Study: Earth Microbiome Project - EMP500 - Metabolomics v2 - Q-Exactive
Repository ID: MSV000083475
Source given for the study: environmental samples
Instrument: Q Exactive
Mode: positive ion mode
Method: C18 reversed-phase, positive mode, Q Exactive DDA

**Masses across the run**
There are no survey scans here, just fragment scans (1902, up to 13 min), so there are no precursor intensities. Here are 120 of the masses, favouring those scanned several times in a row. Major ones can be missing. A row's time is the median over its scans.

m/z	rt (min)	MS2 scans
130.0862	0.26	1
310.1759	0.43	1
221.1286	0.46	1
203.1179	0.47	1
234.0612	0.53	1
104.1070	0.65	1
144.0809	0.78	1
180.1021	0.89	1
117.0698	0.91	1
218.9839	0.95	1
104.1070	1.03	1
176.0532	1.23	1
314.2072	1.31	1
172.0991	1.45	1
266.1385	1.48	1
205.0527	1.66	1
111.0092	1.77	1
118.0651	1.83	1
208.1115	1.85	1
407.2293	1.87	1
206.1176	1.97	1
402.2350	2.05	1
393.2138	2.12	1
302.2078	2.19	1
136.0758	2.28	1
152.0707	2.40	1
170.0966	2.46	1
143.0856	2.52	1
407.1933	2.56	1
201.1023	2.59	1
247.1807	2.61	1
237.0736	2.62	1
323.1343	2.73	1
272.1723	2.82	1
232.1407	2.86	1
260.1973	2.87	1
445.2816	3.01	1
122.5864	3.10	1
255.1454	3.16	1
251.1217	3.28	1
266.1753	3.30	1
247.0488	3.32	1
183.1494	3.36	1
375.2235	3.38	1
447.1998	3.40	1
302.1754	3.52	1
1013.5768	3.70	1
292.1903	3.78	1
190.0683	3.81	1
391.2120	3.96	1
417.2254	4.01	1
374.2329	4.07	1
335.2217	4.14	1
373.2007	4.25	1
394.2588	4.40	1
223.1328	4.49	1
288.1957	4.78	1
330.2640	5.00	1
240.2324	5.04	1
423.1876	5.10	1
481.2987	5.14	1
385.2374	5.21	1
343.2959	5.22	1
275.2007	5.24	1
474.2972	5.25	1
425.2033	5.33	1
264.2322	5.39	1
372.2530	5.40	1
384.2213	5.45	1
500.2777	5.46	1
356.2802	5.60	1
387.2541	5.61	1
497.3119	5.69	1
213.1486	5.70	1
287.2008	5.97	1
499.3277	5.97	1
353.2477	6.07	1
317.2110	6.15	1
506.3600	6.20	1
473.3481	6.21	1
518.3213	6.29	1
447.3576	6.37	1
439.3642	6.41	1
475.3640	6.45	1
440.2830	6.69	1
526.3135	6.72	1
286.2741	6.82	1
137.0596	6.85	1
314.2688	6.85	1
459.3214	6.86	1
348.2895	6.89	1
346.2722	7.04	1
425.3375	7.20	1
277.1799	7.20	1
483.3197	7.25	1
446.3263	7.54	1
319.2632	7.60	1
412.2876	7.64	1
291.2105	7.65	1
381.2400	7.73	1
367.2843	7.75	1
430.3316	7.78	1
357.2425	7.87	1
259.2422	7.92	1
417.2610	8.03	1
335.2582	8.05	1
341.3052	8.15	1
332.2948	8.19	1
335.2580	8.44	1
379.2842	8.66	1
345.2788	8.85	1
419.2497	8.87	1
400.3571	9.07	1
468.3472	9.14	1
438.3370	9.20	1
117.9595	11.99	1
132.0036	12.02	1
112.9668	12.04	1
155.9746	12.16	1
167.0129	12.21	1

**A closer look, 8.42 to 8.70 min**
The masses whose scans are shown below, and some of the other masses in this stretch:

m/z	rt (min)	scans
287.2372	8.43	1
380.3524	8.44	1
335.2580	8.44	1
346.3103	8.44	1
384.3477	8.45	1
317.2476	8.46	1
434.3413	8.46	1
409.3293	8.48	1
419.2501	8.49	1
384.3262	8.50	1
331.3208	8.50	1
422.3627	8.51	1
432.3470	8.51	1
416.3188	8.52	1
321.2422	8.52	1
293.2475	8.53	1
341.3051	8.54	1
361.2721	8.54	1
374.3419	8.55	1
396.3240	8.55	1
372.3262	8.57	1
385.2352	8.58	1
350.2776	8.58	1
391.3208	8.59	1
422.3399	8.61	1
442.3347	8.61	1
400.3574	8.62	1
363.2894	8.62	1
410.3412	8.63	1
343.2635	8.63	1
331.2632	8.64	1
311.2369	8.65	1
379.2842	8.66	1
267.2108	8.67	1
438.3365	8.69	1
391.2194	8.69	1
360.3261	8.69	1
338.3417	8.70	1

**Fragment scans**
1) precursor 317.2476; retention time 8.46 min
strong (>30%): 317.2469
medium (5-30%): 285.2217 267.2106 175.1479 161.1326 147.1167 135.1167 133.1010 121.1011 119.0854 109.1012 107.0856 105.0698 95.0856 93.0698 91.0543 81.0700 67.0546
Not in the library, but it fragments like FA 20:5 ethyl ester offset by -14.0157 = -CH2. (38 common, 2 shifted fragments) Likely C21H32O2, observed as [M+H]+. Likely change: one CH2 fewer (demethylated form or lower homolog).
Peak formulas, by exact mass:
317.2469 C21H33O2+ (precursor)
285.2217 C20H29O+
267.2106 C20H27+
175.1479 C13H19+
161.1326 C12H17+
147.1167 C11H15+
135.1167 C10H15+
133.1010 C10H13+
121.1011 C9H13+
119.0854 C9H11+
109.1012 C8H13+
107.0856 C8H11+
105.0698 C8H9+
95.0856 C7H11+
93.0698 C7H9+
91.0543 C7H7+
81.0700 C6H9+
67.0546 C5H7+

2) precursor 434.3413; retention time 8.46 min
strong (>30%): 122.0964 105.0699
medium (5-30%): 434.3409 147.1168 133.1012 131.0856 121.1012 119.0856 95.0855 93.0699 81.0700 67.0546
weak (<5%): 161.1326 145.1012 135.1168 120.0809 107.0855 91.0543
Likely formula C30H43NO ([M+H]+, ion C30H44NO+). Confidence 0.85. Class: Fatty Acyls.
Peak formulas, by exact mass:
434.3409 C30H44NO+ (precursor)
161.1326 C12H17+
147.1168 C11H15+
145.1012 C11H13+
133.1012 C10H13+
131.0856 C10H11+
122.0964 C8H12N+
121.1012 C9H13+
119.0856 C9H11+
107.0855 C8H11+
105.0699 C8H9+
95.0855 C7H11+
93.0699 C7H9+
91.0543 C7H7+
81.0700 C6H9+
67.0546 C5H7+

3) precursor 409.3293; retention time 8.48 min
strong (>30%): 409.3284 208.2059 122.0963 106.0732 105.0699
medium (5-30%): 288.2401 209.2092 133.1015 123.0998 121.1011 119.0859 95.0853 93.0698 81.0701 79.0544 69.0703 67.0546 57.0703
By mass alone: 133.1015 C10H13+, 122.0963 C8H12N+, 121.1011 C9H13+, 119.0859 C9H11+, 105.0699 C8H9+, 95.0853 C7H11+, 93.0698 C7H9+, 81.0701 C6H9+, 79.0544 C6H7+, 69.0703 C5H9+, 67.0546 C5H7+, 57.0703 C4H9+.

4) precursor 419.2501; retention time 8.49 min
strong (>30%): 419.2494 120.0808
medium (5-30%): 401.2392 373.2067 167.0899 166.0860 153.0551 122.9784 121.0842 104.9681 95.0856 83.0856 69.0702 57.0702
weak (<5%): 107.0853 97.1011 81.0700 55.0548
Mass differences fit H2O to 401.2392. By mass alone: 153.0551 C8H9O3+, 120.0808 C8H10N+, 107.0853 C8H11+, 97.1011 C7H13+, 95.0856 C7H11+, 83.0856 C6H11+, 81.0700 C6H9+, 69.0702 C5H9+, 57.0702 C4H9+. Commonly read as 120.0808 (phenylalanine immonium), though other structures fit. Formula candidates: C18H35N4O7+, score 0.40.

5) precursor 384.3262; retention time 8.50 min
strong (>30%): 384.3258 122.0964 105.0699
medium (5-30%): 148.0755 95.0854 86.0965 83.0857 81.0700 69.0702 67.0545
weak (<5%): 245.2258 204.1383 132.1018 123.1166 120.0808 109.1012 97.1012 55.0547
Likely formula C26H41NO ([M+H]+, ion C26H42NO+). Confidence 0.73. Class: Fatty Acyls.
Peak formulas, by exact mass:
384.3258 C26H42NO+ (precursor)
148.0755 C9H10NO+
122.0964 C8H12N+
109.1012 C8H13+
105.0699 C8H9+
97.1012 C7H13+
95.0854 C7H11+
86.0965 C5H12N+
83.0857 C6H11+
81.0700 C6H9+
69.0702 C5H9+
67.0545 C5H7+
55.0547 C4H7+

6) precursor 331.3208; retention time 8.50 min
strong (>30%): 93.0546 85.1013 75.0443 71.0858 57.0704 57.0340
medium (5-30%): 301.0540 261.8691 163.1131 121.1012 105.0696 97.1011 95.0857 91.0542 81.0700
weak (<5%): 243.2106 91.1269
Probably MG O-17:0, C20H42O3, as [M+H]+. Confidence 0.87.
Peak formulas, by exact mass:
121.1012 C9H13+
97.1011 C7H13+
95.0857 C7H11+
93.0546 C3H9O3+
85.1013 C6H13+
81.0700 C6H9+
75.0443 C3H7O2+
71.0858 C5H11+
57.0704 C4H9+
57.0340 C3H5O+

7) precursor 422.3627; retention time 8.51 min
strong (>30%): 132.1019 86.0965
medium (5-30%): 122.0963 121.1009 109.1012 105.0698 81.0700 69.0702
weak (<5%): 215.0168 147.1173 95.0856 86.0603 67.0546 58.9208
Probably FA 20:2 amide of leucine, C26H47NO3, as [M+H]+. Confidence 0.76.
Peak formulas, by exact mass:
132.1019 C6H14NO2+
122.0963 C8H12N+
121.1009 C9H13+
109.1012 C8H13+
105.0698 C8H9+
95.0856 C7H11+
86.0965 C5H12N+
86.0603 C4H8NO+
81.0700 C6H9+
69.0702 C5H9+

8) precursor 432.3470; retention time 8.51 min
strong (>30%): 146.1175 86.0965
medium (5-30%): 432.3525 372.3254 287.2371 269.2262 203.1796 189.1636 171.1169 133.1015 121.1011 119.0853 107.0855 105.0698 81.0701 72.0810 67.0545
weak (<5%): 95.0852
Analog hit: FA 20:4 amide of leucine | [M+H]+ | delta +14.0157 | +CH2. (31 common, 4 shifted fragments) That gives C27H45NO3 ([M+H]+). Most simply one more CH2 (methylated form or homolog), position undetermined.
Peak formulas, by exact mass:
287.2371 C20H31O+
269.2262 C20H29+
203.1796 C15H23+
189.1636 C14H21+
171.1169 C13H15+
146.1175 C7H16NO2+
133.1015 C10H13+
121.1011 C9H13+
119.0853 C9H11+
107.0855 C8H11+
105.0698 C8H9+
95.0852 C7H11+
86.0965 C5H12N+
81.0701 C6H9+
67.0545 C5H7+

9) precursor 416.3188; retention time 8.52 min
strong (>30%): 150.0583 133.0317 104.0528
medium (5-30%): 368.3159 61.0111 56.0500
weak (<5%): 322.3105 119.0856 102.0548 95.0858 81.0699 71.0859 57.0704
C23H45NO3S, [M+H]+, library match (level 2). SMILES CCCCCCCCCCCCCCCCCC(=O)NC(CCSC)C(=O)O The spectrum does not place double bonds or branches.
Peak formulas, by exact mass:
368.3159 C22H42NO3+
322.3105 C21H40NO+
150.0583 C5H12NO2S+
133.0317 C5H9O2S+
119.0856 C9H11+
104.0528 C4H10NS+
102.0548 C4H8NO2+
95.0858 C7H11+
81.0699 C6H9+
71.0859 C5H11+
61.0111 C2H5S+
57.0704 C4H9+
56.0500 C3H6N+

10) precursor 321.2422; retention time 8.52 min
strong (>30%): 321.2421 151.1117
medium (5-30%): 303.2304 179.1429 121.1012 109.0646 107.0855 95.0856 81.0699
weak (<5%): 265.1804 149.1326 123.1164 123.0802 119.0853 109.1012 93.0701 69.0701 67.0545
Composition C20H33O3+; not identified further. Confidence 1.00.
Peak formulas, by exact mass:
321.2421 C20H33O3+ (precursor)
265.1804 C16H25O3+
179.1429 C12H19O+
151.1117 C10H15O+
149.1326 C11H17+
123.1164 C9H15+
123.0802 C8H11O+
121.1012 C9H13+
119.0853 C9H11+
109.1012 C8H13+
109.0646 C7H9O+
107.0855 C8H11+
95.0856 C7H11+
93.0701 C7H9+
81.0699 C6H9+
69.0701 C5H9+
67.0545 C5H7+

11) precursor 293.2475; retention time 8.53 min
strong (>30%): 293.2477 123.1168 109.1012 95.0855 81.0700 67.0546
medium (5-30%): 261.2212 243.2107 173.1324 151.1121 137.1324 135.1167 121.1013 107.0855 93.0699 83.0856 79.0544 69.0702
Tentatively the lipid FA 18:3 methyl ester (C19H32O2, [M+H]+). Confidence 0.59.
Peak formulas, by exact mass:
293.2477 C19H33O2+ (precursor)
261.2212 C18H29O+
243.2107 C18H27+
151.1121 C10H15O+
137.1324 C10H17+
135.1167 C10H15+
123.1168 C9H15+
121.1013 C9H13+
109.1012 C8H13+
107.0855 C8H11+
95.0855 C7H11+
93.0699 C7H9+
83.0856 C6H11+
81.0700 C6H9+
79.0544 C6H7+
69.0702 C5H9+
67.0546 C5H7+

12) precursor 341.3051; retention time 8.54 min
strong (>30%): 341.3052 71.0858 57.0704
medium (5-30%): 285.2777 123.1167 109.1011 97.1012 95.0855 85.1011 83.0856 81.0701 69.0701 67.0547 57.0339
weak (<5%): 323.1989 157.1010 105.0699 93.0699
Composition C21H41O3+; not identified further. Confidence 1.00. Class: Glycerolipids.
Peak formulas, by exact mass:
341.3052 C21H41O3+ (precursor)
123.1167 C9H15+
109.1011 C8H13+
105.0699 C8H9+
97.1012 C7H13+
95.0855 C7H11+
93.0699 C7H9+
85.1011 C6H13+
83.0856 C6H11+
81.0701 C6H9+
71.0858 C5H11+
69.0701 C5H9+
67.0547 C5H7+
57.0704 C4H9+
57.0339 C3H5O+

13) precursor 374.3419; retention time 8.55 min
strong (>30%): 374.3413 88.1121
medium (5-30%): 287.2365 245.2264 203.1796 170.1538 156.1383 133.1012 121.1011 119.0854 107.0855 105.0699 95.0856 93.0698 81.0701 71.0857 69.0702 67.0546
Likely formula C25H43NO ([M+H]+, ion C25H44NO+). Confidence 0.95. Class: Fatty Acyls.
Ranked candidates for C25H43NO [M+H]+:
CCCCC=CCC=CCC=CCC=CCCCCC(=O)NCCCCC (in silico) 17%
something else 83%
Peak formulas, by exact mass:
374.3413 C25H44NO+ (precursor)
287.2365 C20H31O+
245.2264 C18H29+
203.1796 C15H23+
170.1538 C10H20NO+
156.1383 C9H18NO+
133.1012 C10H13+
121.1011 C9H13+
119.0854 C9H11+
107.0855 C8H11+
105.0699 C8H9+
95.0856 C7H11+
93.0698 C7H9+
88.1121 C5H14N+
81.0701 C6H9+
71.0857 C5H11+
69.0702 C5H9+
67.0546 C5H7+

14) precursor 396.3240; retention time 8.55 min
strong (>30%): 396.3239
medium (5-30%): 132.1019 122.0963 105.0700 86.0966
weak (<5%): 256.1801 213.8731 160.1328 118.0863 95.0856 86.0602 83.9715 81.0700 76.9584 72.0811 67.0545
Appears at about the same time as scan 13, and the two masses fit one molecule, C25H43NO, as [M+H]+ there and [M+Na]+ here. So this ion is probably C25H43NNaO+.
Peak formulas, by exact mass:
396.3239 C25H43NNaO+ (precursor)
122.0963 C8H12N+
105.0700 C8H9+
95.0856 C7H11+
86.0966 C5H12N+
86.0602 C4H8NO+
81.0700 C6H9+
72.0811 C4H10N+
67.0545 C5H7+

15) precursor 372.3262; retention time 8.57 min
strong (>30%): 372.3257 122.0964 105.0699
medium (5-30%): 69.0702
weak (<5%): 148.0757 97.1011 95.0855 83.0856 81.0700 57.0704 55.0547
Likely formula C25H41NO ([M+H]+, ion C25H42NO+). Confidence 0.94. Class: Benzene and substituted derivatives.
Peak formulas, by exact mass:
372.3257 C25H42NO+ (precursor)
122.0964 C8H12N+
105.0699 C8H9+
97.1011 C7H13+
83.0856 C6H11+
69.0702 C5H9+

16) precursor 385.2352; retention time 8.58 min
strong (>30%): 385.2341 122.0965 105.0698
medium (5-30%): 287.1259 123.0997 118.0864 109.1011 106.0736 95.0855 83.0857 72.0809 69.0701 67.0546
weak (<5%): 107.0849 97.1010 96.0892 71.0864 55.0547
Best ion formula, uncertain: C22H34NaO4+. A better scan would help confirm this. Confidence 0.79.
Peak formulas, by exact mass:
385.2341 C22H34NaO4+ (precursor)
287.1259 C15H20NaO4+
109.1011 C8H13+
107.0849 C8H11+
105.0698 C8H9+
97.1010 C7H13+
95.0855 C7H11+
83.0857 C6H11+
71.0864 C5H11+
69.0701 C5H9+
67.0546 C5H7+
55.0547 C4H7+

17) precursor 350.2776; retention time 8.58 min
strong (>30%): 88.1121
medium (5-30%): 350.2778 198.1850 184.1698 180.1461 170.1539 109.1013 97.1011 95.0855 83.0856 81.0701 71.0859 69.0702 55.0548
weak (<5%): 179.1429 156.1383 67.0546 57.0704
By mass alone: 170.1539 C10H20NO+, 109.1013 C8H13+, 97.1011 C7H13+, 95.0855 C7H11+, 88.1121 C5H14N+, 83.0856 C6H11+, 81.0701 C6H9+, 71.0859 C5H11+, 69.0702 C5H9+.

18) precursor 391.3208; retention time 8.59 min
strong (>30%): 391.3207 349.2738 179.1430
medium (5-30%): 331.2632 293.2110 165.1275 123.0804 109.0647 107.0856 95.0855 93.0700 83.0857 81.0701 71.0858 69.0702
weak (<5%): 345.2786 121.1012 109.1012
Best ion formula, uncertain: C25H43O3+. Confidence 0.70.
Peak formulas, by exact mass:
391.3207 C25H43O3+ (precursor)
349.2738 C22H37O3+
345.2786 C23H37O2+
331.2632 C22H35O2+
293.2110 C18H29O3+
179.1430 C12H19O+
165.1275 C11H17O+
123.0804 C8H11O+
121.1012 C9H13+
109.1012 C8H13+
109.0647 C7H9O+
107.0856 C8H11+
95.0855 C7H11+
93.0700 C7H9+
83.0857 C6H11+
81.0701 C6H9+
71.0858 C5H11+
69.0702 C5H9+

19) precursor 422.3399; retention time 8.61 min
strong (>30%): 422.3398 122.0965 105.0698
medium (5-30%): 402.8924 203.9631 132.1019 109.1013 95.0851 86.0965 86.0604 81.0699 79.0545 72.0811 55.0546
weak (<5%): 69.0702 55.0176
Best ion formula, uncertain: C27H45NNaO+. Confidence 0.53.
Peak formulas, by exact mass:
422.3398 C27H45NNaO+ (precursor)
122.0965 C8H12N+
109.1013 C8H13+
105.0698 C8H9+
95.0851 C7H11+
86.0965 C5H12N+
86.0604 C4H8NO+
81.0699 C6H9+
79.0545 C6H7+
72.0811 C4H10N+
69.0702 C5H9+
55.0546 C4H7+
55.0176 C3H3O+

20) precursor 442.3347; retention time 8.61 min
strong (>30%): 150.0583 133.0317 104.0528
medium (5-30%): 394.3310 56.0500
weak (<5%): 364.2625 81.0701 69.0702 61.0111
Level 3: C25H47NO3S | [M+H]+ | FA 20:1 amide of methionine or isomer. The chain is known only by its carbons and double bonds. Class: N-acyl amide.
Peak formulas, by exact mass:
394.3310 C24H44NO3+
150.0583 C5H12NO2S+
133.0317 C5H9O2S+
104.0528 C4H10NS+
81.0701 C6H9+

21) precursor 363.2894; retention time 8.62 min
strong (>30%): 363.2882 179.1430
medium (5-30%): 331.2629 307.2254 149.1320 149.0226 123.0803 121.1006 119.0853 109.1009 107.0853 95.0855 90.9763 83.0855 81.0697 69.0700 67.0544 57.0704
[M+H]+ of C23H38O3; a weak lead is methyl 11-(3,4-dimethyl-5-pentylfuran-2-yl)undec-10-enoate, CCCCCc1oc(C=CCCCCCCCCC(=O)OC)c(C)c1C or something close to it. Confidence 0.54. Class: Fatty Acyls.
Peak formulas, by exact mass:
363.2882 C23H39O3+ (precursor)
331.2629 C22H35O2+
179.1430 C12H19O+
149.1320 C11H17+
123.0803 C8H11O+
121.1006 C9H13+
119.0853 C9H11+
109.1009 C8H13+
107.0853 C8H11+
95.0855 C7H11+
83.0855 C6H11+
81.0697 C6H9+
69.0700 C5H9+
67.0544 C5H7+
57.0704 C4H9+

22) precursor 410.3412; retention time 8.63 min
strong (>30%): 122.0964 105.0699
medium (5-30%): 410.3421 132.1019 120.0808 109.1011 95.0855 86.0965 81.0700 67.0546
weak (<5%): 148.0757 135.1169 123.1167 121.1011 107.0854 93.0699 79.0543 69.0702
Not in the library, but it fragments like FA 18:2 amide of phenethylamine offset by +26.0157 = +C2H2. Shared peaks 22, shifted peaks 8. That gives C28H43NO ([M+H]+). Suggests C2H2 more (two carbons and a double bond).
Peak formulas, by exact mass:
410.3421 C28H44NO+ (precursor)
148.0757 C9H10NO+
135.1169 C10H15+
123.1167 C9H15+
122.0964 C8H12N+
121.1011 C9H13+
120.0808 C8H10N+
109.1011 C8H13+
107.0854 C8H11+
105.0699 C8H9+
95.0855 C7H11+
93.0699 C7H9+
86.0965 C5H12N+
81.0700 C6H9+
79.0543 C6H7+

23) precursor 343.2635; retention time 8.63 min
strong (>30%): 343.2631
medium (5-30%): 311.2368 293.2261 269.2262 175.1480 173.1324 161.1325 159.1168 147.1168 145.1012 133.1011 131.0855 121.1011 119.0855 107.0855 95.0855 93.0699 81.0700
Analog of FA 22:6; mass difference +14.0157, +CH2. (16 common, 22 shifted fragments) That gives C23H34O2 ([M+H]+). Suggests one more CH2 (methylated form or homolog). Treat the relationship as a lead only.
Peak formulas, by exact mass:
343.2631 C23H35O2+ (precursor)
311.2368 C22H31O+
293.2261 C22H29+
269.2262 C20H29+
175.1480 C13H19+
173.1324 C13H17+
161.1325 C12H17+
159.1168 C12H15+
147.1168 C11H15+
145.1012 C11H13+
133.1011 C10H13+
131.0855 C10H11+
121.1011 C9H13+
119.0855 C9H11+
107.0855 C8H11+
95.0855 C7H11+
93.0699 C7H9+
81.0700 C6H9+

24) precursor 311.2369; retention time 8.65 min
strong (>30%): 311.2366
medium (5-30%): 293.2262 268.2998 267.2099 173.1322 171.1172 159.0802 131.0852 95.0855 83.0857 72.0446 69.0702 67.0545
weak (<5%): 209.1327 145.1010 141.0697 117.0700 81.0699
Tentatively the lipid FA 22:6 (C22H32O2, [M+H-H2O]+). Confidence 0.62.
Peak formulas, by exact mass:
311.2366 C22H31O+ (precursor)
293.2262 C22H29+
267.2099 C20H27+
209.1327 C16H17+
173.1322 C13H17+
171.1172 C13H15+
159.0802 C11H11O+
145.1010 C11H13+
141.0697 C11H9+
131.0852 C10H11+
117.0700 C9H9+
95.0855 C7H11+
83.0857 C6H11+
81.0699 C6H9+
69.0702 C5H9+
67.0545 C5H7+

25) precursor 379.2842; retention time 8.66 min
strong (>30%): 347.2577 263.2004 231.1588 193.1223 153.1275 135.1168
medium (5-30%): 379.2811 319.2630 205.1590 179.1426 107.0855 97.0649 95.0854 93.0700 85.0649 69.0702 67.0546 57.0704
Composition C23H39O4+; not identified further. Confidence 0.96.
Peak formulas, by exact mass:
379.2811 C23H39O4+ (precursor)
347.2577 C22H35O3+
319.2630 C21H35O2+
263.2004 C17H27O2+
231.1588 C12H23O4+
205.1590 C14H21O+
193.1223 C12H17O2+
179.1426 C12H19O+
153.1275 C10H17O+
135.1168 C10H15+
107.0855 C8H11+
97.0649 C6H9O+
95.0854 C7H11+
93.0700 C7H9+
85.0649 C5H9O+
69.0702 C5H9+
67.0546 C5H7+
57.0704 C4H9+

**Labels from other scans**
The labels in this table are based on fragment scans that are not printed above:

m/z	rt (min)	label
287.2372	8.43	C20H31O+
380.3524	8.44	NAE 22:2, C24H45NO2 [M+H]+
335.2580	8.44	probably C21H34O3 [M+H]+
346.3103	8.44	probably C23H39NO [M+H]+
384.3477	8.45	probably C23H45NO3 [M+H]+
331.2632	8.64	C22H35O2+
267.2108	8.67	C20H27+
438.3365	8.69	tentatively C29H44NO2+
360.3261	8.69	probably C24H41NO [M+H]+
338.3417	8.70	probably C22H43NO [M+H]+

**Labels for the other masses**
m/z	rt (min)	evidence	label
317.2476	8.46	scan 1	probably C21H32O2 [M+H]+
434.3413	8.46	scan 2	probably C30H43NO [M+H]+
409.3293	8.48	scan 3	unknown
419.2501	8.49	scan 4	unknown
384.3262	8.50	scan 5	probably C26H41NO [M+H]+
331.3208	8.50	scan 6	likely MG O-17:0, C20H42O3 [M+H]+
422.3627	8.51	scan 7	likely FA 20:2 amide of leucine, C26H47NO3 [M+H]+
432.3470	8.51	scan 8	probably C27H45NO3 [M+H]+
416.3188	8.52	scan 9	putatively CCCCCCCCCCCCCCCCCC(=O)NC(CCSC)C(=O)O or an isomer, C23H45NO3S [M+H]+
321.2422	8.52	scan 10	C20H33O3+
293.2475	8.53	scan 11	tentatively FA 18:3 methyl ester, C19H32O2 [M+H]+
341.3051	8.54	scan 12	C21H41O3+
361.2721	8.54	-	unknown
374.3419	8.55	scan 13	probably C25H43NO [M+H]+
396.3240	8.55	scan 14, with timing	probably [M+Na]+ of the molecule that gives 374.3419 (C25H43NO)
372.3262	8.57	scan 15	probably C25H41NO [M+H]+
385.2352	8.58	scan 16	tentatively C22H34NaO4+
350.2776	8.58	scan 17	unknown
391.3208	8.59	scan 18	tentatively C25H43O3+
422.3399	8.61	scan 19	tentatively C27H45NNaO+
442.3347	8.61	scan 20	tentatively FA 20:1 amide of methionine or an isomer, C25H47NO3S [M+H]+
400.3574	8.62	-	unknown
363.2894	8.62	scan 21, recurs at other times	tentatively methyl 11-(3,4-dimethyl-5-pentylfuran-2-yl)undec-10-enoate or an isomer, C23H38O3 [M+H]+ (perhaps background, or a peak's tail)
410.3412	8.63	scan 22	probably C28H43NO [M+H]+
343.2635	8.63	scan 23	probably C23H34O2 [M+H]+
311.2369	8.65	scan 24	tentatively FA 22:6, C22H32O2 [M+H-H2O]+
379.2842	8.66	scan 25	C23H39O4+
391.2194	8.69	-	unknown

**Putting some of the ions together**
- At 8.55 min, 2 masses probably come from one molecule, C25H43NO: 374.3419 [M+H]+ and 396.3240 [M+Na]+.